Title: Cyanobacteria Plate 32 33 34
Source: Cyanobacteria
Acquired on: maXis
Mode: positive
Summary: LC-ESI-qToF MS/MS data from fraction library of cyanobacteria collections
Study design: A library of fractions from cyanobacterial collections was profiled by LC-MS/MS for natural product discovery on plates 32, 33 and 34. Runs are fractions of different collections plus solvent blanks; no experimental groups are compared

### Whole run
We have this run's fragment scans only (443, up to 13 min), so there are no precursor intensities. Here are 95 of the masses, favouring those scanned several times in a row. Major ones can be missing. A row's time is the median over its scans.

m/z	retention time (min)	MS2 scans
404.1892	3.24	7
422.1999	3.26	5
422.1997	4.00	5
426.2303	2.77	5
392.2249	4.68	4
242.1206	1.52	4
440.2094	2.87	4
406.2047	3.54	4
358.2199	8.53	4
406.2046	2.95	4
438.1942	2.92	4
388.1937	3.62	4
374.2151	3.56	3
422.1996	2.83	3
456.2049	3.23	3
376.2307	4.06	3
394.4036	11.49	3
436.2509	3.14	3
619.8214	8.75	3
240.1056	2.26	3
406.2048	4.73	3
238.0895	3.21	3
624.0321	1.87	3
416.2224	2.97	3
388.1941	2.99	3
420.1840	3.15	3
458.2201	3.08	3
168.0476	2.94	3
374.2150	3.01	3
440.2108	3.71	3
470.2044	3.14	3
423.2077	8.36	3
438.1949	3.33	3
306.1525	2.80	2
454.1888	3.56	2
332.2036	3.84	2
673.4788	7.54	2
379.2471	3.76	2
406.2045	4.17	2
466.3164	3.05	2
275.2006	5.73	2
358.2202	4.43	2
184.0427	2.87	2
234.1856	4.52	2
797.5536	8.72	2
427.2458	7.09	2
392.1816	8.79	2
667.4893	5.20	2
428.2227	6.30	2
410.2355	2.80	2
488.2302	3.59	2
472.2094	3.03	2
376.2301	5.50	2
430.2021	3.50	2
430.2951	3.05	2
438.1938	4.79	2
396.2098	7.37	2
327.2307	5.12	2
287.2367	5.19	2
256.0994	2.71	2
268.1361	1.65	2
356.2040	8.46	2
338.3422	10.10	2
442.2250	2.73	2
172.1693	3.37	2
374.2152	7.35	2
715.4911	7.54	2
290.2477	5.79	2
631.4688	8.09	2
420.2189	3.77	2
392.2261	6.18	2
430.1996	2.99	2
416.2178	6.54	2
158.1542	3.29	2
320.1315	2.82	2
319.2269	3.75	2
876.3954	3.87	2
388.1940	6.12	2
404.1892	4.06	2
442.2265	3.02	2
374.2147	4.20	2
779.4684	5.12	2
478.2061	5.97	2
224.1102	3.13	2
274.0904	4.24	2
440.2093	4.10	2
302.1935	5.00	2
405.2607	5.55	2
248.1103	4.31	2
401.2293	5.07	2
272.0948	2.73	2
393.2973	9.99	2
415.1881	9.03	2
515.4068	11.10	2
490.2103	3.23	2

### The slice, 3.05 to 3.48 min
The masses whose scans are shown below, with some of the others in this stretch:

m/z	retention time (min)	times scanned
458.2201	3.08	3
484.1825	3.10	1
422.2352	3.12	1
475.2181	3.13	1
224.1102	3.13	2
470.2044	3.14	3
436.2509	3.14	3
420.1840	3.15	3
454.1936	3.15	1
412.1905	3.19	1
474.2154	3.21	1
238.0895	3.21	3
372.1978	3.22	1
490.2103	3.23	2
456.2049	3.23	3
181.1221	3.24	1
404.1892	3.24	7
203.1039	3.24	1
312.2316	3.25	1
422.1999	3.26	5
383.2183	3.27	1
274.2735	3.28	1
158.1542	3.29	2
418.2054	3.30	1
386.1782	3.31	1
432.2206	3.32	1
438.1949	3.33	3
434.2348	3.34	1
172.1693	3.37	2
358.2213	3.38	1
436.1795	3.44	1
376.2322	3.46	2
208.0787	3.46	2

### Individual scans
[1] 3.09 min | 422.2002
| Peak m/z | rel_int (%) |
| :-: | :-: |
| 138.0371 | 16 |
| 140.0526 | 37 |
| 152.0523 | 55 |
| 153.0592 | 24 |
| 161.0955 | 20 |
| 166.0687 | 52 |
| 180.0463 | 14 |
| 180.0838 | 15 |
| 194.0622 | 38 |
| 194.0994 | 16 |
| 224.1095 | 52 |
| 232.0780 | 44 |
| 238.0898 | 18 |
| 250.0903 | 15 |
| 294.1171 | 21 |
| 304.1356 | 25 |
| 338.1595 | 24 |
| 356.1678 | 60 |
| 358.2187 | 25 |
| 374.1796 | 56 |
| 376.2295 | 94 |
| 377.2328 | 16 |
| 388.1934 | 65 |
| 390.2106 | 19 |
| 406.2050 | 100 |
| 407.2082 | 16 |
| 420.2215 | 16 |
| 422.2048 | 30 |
Peaks explained: 374.1796 C21H28NO3S+, 356.1678 C21H26NO2S+, 232.0780 C13H14NOS+, 224.1095 C12H18NOS+. Best ion formula, uncertain: C22H32NO5S+. Class: Macrolides and analogues.
Candidates for C22H31NO5S [M+H]+, with the chance of each:
Latrunculin, CC1=CC(=O)OC2CC(CCC(C)C=CC=CCC1)OC(O)(C1CSC(=O)N1)C2 (0.24)
not listed (0.76)

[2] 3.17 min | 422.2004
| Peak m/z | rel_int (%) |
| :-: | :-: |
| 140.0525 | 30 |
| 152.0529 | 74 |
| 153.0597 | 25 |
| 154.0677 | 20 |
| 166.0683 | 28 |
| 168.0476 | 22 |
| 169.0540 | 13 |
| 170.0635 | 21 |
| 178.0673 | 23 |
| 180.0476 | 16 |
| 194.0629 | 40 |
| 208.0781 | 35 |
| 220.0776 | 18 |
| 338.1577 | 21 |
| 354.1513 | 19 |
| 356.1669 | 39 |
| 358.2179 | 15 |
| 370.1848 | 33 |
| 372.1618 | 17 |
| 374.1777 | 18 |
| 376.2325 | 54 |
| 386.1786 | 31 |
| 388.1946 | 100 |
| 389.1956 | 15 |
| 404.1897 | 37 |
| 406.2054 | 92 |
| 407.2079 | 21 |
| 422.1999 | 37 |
Mass differences fit H2O to 404.1897, 2 H2O to 386.1786. Candidate ion formulas, none certain: C22H32NO5S+ 0.66.

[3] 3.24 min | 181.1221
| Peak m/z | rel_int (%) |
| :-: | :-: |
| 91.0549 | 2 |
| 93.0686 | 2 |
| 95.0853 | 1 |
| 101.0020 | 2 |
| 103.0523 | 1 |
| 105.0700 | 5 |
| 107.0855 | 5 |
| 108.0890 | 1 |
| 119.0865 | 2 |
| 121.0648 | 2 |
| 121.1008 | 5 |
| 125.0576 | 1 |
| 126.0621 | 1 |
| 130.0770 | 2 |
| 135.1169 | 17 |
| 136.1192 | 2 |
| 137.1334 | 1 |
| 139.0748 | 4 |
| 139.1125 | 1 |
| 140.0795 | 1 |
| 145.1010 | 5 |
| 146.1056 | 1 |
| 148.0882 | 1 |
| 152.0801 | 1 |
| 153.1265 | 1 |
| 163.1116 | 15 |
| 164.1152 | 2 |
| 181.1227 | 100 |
Mass differences fit H2O to 163.1116, 2 H2O to 145.1010, CH2O2 to 135.1169, C2H4O2 to 121.1008. Peaks explained: 163.1116 C11H15O+, 145.1010 C11H13+, 135.1169 C10H15+, 121.1008 C9H13+, 107.0855 C8H11+, 105.0700 C8H9+. [M+H]+ of C11H16O2, probably Dihydroactinidiolide, CC1(C)CCCC2(C)OC(=O)C=C12. Class: Benzofurans.
Candidates for C11H16O2 [M+H]+, with the chance of each:
Dihydroactinidiolide, CC1(C)CCCC2(C)OC(=O)C=C12 (0.81)
not listed (0.19)

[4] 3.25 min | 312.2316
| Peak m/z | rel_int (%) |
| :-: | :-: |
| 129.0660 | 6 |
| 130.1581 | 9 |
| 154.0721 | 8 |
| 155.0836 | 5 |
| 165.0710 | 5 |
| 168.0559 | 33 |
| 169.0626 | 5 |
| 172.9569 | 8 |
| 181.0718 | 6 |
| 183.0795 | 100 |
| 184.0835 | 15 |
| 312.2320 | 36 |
Small ions: 130.1581 C8H20N+. Candidate ion formulas, none certain: C21H30NO+ 0.80. If right, neutral C21H29NO, [M+H]+.

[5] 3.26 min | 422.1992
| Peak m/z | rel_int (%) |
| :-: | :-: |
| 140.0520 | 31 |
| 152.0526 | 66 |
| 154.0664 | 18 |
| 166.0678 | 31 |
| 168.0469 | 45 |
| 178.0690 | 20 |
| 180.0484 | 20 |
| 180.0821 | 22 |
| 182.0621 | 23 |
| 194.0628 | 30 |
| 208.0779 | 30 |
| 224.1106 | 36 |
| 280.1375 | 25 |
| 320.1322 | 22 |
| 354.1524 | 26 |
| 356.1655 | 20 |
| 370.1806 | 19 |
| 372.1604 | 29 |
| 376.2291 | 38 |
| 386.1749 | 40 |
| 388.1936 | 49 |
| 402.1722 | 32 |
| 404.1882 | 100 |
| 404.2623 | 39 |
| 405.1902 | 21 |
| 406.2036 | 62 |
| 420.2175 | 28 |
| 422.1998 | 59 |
Mass differences fit H2O to 404.1882. Candidate ion formulas, none certain: C22H32NO5S+ 0.43.

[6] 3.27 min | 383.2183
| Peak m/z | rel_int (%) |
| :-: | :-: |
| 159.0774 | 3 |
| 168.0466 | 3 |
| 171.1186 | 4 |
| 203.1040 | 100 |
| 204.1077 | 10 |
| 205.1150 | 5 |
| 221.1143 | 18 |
Elutes with scan 3, and the two masses fit one molecule, C11H16O2, as [M+H]+ there and [2M+Na]+ here. The ion is then C22H32NaO4+.

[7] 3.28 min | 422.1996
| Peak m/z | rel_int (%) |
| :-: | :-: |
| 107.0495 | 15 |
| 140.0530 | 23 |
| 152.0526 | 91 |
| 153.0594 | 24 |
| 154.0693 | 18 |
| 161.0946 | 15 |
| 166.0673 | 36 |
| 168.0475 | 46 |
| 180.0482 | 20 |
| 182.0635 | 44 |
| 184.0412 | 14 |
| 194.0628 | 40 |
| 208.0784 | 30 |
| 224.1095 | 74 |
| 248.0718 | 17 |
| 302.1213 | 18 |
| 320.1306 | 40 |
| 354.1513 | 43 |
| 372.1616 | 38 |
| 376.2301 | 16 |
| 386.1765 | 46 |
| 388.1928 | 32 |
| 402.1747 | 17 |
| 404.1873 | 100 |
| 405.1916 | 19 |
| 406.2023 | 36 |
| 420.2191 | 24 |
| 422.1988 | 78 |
Mass differences fit H2O to 404.1873, 2 H2O to 386.1765. Small ions: 107.0495 C7H7O+. Candidate ion formulas, none certain: C22H32NO5S+ 0.83.

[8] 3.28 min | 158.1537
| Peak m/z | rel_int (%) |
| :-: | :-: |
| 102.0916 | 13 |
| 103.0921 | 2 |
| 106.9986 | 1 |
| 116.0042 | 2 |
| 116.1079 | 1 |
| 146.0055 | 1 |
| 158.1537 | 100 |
Mass differences fit C4H8 to 102.0916. C9H20NO+; most likely C9H19NO as [M+H]+. No structure assigned. A better scan would help confirm this.

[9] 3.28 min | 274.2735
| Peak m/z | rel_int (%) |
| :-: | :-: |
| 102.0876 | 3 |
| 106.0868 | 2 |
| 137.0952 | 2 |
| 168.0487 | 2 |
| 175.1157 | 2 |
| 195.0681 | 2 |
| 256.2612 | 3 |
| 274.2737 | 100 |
Best ion formula, uncertain: C16H36NO2+.

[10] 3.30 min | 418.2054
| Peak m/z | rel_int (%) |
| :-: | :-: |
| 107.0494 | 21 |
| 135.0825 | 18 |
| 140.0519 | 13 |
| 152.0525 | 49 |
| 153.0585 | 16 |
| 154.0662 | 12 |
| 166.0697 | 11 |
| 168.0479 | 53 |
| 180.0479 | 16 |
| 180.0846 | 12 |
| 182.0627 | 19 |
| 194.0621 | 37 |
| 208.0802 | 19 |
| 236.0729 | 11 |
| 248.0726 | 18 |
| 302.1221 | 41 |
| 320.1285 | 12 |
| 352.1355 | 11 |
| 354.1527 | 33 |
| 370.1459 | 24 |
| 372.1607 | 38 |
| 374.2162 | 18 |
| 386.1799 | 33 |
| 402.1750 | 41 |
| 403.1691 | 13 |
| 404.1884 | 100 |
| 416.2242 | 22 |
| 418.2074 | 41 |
Mass differences fit CH4O to 386.1799, CO2 to 374.2162. Candidate ion formulas, none certain: C23H32NO4S+ 0.51. If right, neutral C23H31NO4S, [M+H]+. Under C23H32NO4S+: assigned product ions: 404.1884 C22H30NO4S+, 402.1750 C22H28NO4S+, 302.1221 C17H20NO2S+, 168.0479 C8H10NOS+.

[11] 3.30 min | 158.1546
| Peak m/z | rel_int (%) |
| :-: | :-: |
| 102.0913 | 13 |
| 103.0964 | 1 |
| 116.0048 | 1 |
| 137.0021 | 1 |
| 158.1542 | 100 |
C9H20NO+; most likely C9H19NO as [M+H]+. No structure assigned.
Candidates for C9H19NO [M+H]+, with the chance of each:
N-(2-methylpropyl)pentanamide, CCCCC(=O)NCC(C)C (0.06)
N,N-dibutylformamide, CCCCN(C=O)CCCC (0.03)
3-methyl-N-(2-methylpropyl)butanamide, CC(C)CNC(=O)CC(C)C (0.03)
not listed (0.88)

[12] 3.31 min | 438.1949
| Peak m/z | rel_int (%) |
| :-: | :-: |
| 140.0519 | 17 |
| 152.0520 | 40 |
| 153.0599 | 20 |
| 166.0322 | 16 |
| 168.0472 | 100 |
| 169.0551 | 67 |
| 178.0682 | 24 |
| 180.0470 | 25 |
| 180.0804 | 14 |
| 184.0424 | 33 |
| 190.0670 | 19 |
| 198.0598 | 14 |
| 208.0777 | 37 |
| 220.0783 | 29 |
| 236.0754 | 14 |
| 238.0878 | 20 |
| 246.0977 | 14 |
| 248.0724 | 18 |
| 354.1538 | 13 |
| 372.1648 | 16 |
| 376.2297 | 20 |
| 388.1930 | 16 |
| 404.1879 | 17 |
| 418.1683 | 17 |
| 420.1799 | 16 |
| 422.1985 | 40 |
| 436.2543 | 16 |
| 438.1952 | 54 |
Candidate ion formulas, none certain: C22H32NO6S+ 0.39.

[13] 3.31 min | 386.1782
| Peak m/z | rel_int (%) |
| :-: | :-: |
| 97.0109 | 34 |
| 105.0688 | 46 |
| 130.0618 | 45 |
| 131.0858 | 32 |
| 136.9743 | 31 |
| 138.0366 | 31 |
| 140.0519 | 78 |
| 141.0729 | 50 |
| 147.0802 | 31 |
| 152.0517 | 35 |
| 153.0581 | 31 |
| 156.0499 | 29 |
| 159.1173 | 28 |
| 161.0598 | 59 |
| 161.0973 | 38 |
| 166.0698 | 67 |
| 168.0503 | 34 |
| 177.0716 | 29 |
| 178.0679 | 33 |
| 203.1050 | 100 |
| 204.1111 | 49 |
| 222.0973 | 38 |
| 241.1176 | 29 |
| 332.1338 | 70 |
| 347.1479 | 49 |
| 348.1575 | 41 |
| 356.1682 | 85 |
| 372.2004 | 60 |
Mass differences fit CH2O to 356.1682. Best ion formula, uncertain: C22H28NO3S+. This ion alone may not settle the call.

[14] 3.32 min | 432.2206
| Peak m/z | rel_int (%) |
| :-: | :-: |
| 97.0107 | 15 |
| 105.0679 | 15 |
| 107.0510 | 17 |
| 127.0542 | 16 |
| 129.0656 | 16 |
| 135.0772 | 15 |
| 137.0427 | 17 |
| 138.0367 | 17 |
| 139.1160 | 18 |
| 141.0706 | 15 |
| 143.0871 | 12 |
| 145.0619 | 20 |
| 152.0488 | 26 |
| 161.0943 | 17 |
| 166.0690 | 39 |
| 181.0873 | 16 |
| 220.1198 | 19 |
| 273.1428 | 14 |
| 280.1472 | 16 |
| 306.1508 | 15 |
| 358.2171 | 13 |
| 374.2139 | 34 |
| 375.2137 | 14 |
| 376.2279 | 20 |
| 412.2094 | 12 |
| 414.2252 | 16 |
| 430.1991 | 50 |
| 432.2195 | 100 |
Small ions: 141.0706 C11H9+, 129.0656 C5H9N2O2+, 127.0542 C10H7+.

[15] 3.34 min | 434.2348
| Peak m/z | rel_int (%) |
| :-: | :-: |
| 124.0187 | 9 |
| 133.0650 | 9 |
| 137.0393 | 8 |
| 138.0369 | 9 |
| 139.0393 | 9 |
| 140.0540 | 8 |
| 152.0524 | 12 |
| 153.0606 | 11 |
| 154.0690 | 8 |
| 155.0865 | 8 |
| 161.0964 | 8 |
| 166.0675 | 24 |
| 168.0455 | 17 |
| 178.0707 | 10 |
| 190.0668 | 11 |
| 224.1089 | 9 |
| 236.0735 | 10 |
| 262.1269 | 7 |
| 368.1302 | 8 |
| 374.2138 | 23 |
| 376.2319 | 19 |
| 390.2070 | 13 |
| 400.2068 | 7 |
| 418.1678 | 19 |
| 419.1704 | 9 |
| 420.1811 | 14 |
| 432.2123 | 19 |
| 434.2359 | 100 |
Mass differences fit C2H4O2 to 374.2138. Fragment formulas: 390.2070 C22H29FNO4+, 374.2138 C22H29FNO3+, 168.0455 C8H7FNO2+. Best ion formula, uncertain: C24H33FNO5+.

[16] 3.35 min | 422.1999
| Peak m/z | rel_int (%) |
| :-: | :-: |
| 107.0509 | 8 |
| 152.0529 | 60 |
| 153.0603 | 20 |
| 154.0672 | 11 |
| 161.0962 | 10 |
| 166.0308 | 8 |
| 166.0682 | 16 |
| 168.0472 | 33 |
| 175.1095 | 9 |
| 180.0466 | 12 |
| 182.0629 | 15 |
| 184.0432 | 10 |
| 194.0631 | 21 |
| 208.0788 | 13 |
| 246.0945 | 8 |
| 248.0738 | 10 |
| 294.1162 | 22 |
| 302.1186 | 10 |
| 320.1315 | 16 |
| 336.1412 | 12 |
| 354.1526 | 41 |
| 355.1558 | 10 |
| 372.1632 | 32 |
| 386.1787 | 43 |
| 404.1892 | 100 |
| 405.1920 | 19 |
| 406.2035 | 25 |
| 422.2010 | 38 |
Mass differences fit H2O to 404.1892, 2 H2O to 386.1787. Best ion formula, uncertain: C22H32NO5S+. This ion alone may not settle the call.

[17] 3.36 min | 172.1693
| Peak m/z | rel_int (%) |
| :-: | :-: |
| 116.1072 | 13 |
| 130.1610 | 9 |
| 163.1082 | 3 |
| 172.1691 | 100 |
Mass differences fit C4H8 to 116.1072. C10H22NO+; most likely C10H21NO as [M+H]+. No structure assigned. Class: Carboxylic acids and derivatives. A better scan would help confirm this.
Candidates for C10H21NO [M+H]+, with the chance of each:
N,N-Dibutylacetamide, CCCCN(CCCC)C(C)=O (0.35)
not listed (0.65)

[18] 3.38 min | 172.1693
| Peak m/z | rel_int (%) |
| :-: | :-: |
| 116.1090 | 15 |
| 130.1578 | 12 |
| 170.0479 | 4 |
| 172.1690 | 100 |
Mass differences fit C2H2O to 130.1578. Ion formula C10H22NO+; adduct and structure open. A better scan would help confirm this.

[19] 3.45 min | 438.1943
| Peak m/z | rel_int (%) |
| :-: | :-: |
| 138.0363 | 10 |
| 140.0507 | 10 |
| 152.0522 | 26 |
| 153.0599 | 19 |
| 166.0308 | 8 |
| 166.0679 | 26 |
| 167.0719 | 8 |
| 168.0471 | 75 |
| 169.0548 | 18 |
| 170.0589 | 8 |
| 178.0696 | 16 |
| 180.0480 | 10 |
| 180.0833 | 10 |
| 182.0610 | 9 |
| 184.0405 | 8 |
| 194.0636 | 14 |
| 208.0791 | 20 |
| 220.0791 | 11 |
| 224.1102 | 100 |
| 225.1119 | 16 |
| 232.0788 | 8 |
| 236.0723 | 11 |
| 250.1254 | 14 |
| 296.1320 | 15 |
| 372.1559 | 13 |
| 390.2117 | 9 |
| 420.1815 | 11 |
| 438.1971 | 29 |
Mass differences fit H2O to 420.1815. Candidate ion formulas, none certain: C22H32NO6S+ 0.49.

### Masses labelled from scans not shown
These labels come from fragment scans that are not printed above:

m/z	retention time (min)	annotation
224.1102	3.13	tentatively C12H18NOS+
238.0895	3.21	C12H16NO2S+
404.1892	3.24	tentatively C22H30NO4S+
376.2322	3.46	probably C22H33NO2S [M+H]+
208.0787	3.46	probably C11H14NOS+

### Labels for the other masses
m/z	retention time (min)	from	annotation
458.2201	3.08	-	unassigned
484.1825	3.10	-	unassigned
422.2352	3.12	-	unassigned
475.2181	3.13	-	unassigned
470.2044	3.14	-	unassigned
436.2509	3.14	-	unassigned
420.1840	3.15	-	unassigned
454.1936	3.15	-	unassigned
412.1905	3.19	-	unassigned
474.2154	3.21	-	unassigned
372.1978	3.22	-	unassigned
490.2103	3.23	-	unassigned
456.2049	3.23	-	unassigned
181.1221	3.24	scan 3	likely Dihydroactinidiolide, C11H16O2 [M+H]+
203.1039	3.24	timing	probably [M+Na]+ of the molecule that gives 181.1221 (likely Dihydroactinidiolide)
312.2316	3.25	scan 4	unassigned
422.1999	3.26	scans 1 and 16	tentatively C22H32NO5S+
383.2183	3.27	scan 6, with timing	probably [2M+Na]+ of the molecule that gives 181.1221 (likely Dihydroactinidiolide)
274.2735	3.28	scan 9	tentatively C16H36NO2+
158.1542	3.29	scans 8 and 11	probably C9H19NO [M+H]+
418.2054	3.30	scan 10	unassigned
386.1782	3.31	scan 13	tentatively C22H28NO3S+
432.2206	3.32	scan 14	unassigned
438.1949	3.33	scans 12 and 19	unassigned
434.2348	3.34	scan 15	tentatively C24H33FNO5+
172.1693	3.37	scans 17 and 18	probably C10H21NO [M+H]+
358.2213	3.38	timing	probably [M+H-H2O]+ of the molecule that gives 376.2322 (C22H33NO2S)
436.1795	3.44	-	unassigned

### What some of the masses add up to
- At 3.24 min, 3 masses probably come from one molecule, likely Dihydroactinidiolide (C11H16O2): 181.1221 [M+H]+, 203.1039 [M+Na]+ and 383.2183 [2M+Na]+.
- At 3.46 min, 2 masses probably come from one molecule, C22H33NO2S: 376.2322 [M+H]+ and 358.2213 [M+H-H2O]+.